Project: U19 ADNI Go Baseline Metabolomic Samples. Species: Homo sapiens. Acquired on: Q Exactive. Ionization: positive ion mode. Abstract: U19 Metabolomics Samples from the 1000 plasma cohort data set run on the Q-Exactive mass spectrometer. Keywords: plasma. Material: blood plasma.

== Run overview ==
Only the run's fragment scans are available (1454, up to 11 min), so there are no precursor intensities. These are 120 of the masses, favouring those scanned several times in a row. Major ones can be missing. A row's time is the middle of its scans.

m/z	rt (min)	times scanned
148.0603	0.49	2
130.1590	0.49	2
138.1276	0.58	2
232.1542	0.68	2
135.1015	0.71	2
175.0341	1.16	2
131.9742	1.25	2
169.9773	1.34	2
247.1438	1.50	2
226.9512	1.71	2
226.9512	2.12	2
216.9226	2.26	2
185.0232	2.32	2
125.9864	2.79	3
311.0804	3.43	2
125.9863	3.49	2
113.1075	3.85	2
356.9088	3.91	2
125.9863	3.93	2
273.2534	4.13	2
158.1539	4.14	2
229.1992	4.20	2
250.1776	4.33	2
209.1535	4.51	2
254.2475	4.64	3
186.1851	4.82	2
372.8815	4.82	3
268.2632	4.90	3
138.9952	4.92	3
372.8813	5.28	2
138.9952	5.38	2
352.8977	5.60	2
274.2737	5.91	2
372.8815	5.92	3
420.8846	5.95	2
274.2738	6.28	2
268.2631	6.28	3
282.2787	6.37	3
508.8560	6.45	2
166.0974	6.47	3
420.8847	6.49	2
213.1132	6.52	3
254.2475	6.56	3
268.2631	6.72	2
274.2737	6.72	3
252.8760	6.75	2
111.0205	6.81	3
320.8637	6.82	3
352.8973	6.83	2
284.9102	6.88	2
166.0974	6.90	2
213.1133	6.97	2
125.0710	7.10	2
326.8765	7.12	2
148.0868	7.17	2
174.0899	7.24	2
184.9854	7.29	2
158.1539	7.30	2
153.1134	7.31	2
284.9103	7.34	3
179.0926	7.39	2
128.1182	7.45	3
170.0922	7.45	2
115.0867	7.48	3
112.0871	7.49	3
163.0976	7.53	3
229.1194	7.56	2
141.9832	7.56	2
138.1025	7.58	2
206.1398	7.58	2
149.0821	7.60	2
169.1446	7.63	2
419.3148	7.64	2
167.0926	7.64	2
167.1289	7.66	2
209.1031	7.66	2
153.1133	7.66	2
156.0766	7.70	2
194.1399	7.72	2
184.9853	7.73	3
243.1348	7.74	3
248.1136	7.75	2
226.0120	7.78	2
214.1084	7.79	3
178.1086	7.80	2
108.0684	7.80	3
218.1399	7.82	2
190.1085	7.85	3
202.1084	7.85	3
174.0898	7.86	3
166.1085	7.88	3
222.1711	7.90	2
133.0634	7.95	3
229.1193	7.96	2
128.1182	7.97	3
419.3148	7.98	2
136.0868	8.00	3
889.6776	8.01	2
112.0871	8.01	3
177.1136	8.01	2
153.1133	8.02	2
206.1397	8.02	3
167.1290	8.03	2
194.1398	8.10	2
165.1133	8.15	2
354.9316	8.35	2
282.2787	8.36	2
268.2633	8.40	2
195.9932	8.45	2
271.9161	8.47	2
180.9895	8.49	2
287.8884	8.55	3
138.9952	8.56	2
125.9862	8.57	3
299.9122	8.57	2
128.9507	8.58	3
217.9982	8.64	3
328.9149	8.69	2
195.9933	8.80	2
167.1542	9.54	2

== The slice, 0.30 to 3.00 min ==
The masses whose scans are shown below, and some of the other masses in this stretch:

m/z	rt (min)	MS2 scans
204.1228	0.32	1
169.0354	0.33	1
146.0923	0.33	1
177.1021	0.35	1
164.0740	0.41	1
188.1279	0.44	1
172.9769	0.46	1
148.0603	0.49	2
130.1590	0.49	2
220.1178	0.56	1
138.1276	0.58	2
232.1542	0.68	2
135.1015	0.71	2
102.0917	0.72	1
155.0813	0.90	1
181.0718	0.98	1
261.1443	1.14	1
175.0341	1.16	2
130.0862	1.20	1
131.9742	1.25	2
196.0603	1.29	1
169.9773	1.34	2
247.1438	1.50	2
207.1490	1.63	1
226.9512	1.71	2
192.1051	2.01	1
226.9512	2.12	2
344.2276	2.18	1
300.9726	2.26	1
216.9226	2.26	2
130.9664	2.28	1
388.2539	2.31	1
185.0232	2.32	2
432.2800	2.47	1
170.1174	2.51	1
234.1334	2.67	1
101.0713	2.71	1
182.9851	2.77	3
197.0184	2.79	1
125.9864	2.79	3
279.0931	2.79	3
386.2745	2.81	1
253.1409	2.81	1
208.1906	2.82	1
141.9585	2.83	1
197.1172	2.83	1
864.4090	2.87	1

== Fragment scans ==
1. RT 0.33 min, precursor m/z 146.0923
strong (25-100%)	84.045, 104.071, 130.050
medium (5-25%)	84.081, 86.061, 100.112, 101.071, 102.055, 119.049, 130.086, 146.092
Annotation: Likely formula C5H11N3O2 ([M+H]+, ion C5H12N3O2+). Confidence 0.95.
Ranked candidates for C5H11N3O2 [M+H]+:
  4-guanidinobutanoic acid, NC(N)=NCCCC(=O)O, p=0.28
  none of these, p=0.72

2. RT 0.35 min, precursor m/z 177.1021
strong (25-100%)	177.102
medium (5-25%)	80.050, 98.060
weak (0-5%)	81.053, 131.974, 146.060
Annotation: C10H12N2O, seen as [M+H]+; assigned to cotinine, CN1C(=O)CCC1c1cccnc1. Confidence 0.95.
Ranked candidates for C10H12N2O [M+H]+:
  cotinine, CN1C(=O)CCC1c1cccnc1, p=0.95
  none of these, p=0.05

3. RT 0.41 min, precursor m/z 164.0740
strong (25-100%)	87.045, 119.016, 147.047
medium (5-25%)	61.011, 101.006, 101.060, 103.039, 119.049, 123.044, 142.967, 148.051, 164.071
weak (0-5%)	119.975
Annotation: Ion formula C6H14NO2S+; adduct and structure open. Confidence 1.00.

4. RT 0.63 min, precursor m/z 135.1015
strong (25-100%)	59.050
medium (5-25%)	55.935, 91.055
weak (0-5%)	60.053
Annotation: Likely formula C6H14O3 ([M+H]+, ion C6H15O3+). Confidence 0.98. Class: Organooxygen compounds.
Ranked candidates for C6H14O3 [M+H]+:
  Diglyme, COCCOCCOC, p=0.44
  poly(propylene glycol) macromolecule, CC(O)COC(C)CO, p=0.04
  none of these, p=0.52

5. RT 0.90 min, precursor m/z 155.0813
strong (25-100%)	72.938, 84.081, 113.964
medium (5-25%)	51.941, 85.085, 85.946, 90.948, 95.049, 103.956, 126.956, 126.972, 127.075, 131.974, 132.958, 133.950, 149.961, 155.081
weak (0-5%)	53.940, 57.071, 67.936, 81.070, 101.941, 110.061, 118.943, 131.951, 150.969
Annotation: Likely formula C7H10N2O2 ([M+H]+, ion C7H11N2O2+). Much of the strong signal is not assigned to this ion.

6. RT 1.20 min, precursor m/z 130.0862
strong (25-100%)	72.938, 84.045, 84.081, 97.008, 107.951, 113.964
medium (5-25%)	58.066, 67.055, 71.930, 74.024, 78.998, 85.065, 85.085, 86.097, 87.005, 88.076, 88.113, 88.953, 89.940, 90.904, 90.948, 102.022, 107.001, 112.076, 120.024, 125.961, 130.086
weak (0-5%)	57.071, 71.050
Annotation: Losses from the precursor: CO2 to 86.097, CH2O2 to 84.081, C2H6O to 84.045, C4H8 to 74.024. Likely formula C6H11NO2 ([M+H]+, ion C6H12NO2+). Much of the strong signal is not assigned to this ion.

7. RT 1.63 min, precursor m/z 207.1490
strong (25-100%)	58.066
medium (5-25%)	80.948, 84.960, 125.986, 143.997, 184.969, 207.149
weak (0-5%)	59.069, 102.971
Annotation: Likely formula C12H18N2O ([M+H]+, ion C12H19N2O+). Confidence 0.94. Class: Carboxylic acids and derivatives.
Ranked candidates for C12H18N2O [M+H]+:
  Norlidocaine, CCNCC(=O)Nc1c(C)cccc1C, p=0.38
  2-(dimethylamino)-N-(2,6-dimethylphenyl)acetamide, Cc1cccc(C)c1NC(=O)CN(C)C, p=0.05
  none of these, p=0.57

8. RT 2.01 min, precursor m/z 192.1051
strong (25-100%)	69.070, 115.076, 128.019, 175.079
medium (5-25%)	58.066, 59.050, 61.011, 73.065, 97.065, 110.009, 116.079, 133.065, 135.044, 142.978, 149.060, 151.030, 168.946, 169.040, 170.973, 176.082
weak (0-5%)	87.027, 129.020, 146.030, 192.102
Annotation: Ion formula C8H18NO2S+; adduct and structure open. Confidence 1.00.

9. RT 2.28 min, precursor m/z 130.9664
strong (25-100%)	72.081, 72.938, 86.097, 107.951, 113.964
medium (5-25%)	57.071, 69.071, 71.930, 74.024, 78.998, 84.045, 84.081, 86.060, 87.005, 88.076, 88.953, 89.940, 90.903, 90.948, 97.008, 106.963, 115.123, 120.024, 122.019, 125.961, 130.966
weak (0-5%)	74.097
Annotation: Probably not a sample metabolite as such: iron adduct ion, FeC2H5NO2+. Confidence 0.97.

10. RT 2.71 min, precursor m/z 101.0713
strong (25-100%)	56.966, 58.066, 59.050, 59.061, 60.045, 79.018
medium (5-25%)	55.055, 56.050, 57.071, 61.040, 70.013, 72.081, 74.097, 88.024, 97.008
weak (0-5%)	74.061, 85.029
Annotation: Ion formula C4H9N2O+; adduct and structure open. Confidence 0.94.

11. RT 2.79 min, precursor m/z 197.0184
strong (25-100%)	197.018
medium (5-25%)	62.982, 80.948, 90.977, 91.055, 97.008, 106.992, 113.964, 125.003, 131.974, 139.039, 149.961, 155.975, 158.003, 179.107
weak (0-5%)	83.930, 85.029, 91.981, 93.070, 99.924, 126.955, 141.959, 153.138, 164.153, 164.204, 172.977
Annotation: No confident formula. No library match.

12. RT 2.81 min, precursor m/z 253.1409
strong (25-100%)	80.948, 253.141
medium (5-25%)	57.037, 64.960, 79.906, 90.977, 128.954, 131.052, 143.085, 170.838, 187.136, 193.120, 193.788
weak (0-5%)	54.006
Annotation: Losses from the precursor: C2H4O2 to 193.120. No confident formula. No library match.

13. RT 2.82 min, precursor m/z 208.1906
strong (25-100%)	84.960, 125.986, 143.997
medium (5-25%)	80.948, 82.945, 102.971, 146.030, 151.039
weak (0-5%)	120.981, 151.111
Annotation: Tentative composition C10H26NO3+. This ion alone may not settle the call. Much of the strong signal is not assigned to this ion.

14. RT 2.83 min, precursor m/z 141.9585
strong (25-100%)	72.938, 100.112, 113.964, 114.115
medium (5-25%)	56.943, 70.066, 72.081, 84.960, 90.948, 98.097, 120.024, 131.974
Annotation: Reads as inorganic or metal-containing ion. Confidence 0.80.

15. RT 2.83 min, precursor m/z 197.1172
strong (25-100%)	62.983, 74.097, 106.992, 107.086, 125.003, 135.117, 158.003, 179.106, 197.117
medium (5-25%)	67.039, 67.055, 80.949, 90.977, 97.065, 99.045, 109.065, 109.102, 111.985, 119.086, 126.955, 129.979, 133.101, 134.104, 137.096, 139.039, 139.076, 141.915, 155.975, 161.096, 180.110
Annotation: Losses from the precursor: H2O to 179.106, 2 H2O to 161.096, C2H4O2 to 137.096, CH2O2 + H2O to 133.101. Likely Loliolide, CC1(C)CC(O)CC2(C)OC(=O)C=C12 (C11H16O3, [M+H]+). Confidence 0.74.
Ranked candidates for C11H16O3 [M+H]+:
  Loliolide, CC1(C)CC(O)CC2(C)OC(=O)C=C12, p=0.74
  none of these, p=0.26

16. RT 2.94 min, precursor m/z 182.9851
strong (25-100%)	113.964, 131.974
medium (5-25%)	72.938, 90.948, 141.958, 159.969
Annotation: Reads as inorganic or metal-containing ion. Confidence 0.80.

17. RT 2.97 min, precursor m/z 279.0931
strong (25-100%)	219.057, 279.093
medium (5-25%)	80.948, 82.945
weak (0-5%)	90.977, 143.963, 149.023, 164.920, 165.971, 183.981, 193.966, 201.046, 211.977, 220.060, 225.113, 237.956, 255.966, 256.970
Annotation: Ion formula C18H16OP+; adduct and structure open. This scan alone may not settle the call.

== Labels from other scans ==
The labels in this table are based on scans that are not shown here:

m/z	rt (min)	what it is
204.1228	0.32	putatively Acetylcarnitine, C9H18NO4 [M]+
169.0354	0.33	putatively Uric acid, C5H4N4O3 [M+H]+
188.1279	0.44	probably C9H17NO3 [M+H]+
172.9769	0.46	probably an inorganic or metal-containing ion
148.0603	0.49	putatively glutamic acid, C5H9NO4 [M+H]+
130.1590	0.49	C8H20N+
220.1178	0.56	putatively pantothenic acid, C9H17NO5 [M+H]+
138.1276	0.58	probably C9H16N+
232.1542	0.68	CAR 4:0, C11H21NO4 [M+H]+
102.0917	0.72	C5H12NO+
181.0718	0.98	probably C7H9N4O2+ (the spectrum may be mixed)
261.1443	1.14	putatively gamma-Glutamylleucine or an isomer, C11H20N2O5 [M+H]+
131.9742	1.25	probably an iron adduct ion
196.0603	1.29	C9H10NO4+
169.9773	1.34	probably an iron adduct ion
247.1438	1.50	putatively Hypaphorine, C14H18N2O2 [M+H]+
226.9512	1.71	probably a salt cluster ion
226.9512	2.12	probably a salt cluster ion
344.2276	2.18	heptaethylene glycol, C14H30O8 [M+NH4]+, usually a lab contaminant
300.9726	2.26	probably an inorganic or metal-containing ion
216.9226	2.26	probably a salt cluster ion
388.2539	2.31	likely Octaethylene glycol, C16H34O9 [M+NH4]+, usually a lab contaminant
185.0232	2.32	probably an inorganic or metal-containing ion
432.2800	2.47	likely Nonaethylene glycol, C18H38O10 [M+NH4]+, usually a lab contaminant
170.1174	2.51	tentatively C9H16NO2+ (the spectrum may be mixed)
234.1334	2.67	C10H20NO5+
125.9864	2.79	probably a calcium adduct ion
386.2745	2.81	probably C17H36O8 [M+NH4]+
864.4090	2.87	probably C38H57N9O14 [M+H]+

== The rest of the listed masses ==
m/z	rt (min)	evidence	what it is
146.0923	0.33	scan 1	probably C5H11N3O2 [M+H]+
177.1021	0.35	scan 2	cotinine, C10H12N2O [M+H]+
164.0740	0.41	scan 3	C6H14NO2S+
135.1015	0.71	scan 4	probably C6H14O3 [M+H]+
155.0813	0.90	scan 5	probably C7H10N2O2 [M+H]+ (the spectrum may be mixed)
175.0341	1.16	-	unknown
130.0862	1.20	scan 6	probably C6H11NO2 [M+H]+ (the spectrum may be mixed)
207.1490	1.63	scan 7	probably C12H18N2O [M+H]+
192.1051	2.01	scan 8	C8H18NO2S+
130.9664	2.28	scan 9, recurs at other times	probably an iron adduct ion (perhaps background, or a peak's tail)
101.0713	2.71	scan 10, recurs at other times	C4H9N2O+ (perhaps background, or a peak's tail)
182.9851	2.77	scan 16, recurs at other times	probably an inorganic or metal-containing ion (perhaps background, or a peak's tail)
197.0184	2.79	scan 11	unknown
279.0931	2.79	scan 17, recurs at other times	probably C18H16OP+ (perhaps background, or a peak's tail)
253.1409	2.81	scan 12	unknown
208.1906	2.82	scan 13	tentatively C10H26NO3+ (the spectrum may be mixed)
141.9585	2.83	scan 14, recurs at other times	probably an inorganic or metal-containing ion (perhaps background, or a peak's tail)
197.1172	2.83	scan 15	likely Loliolide, C11H16O3 [M+H]+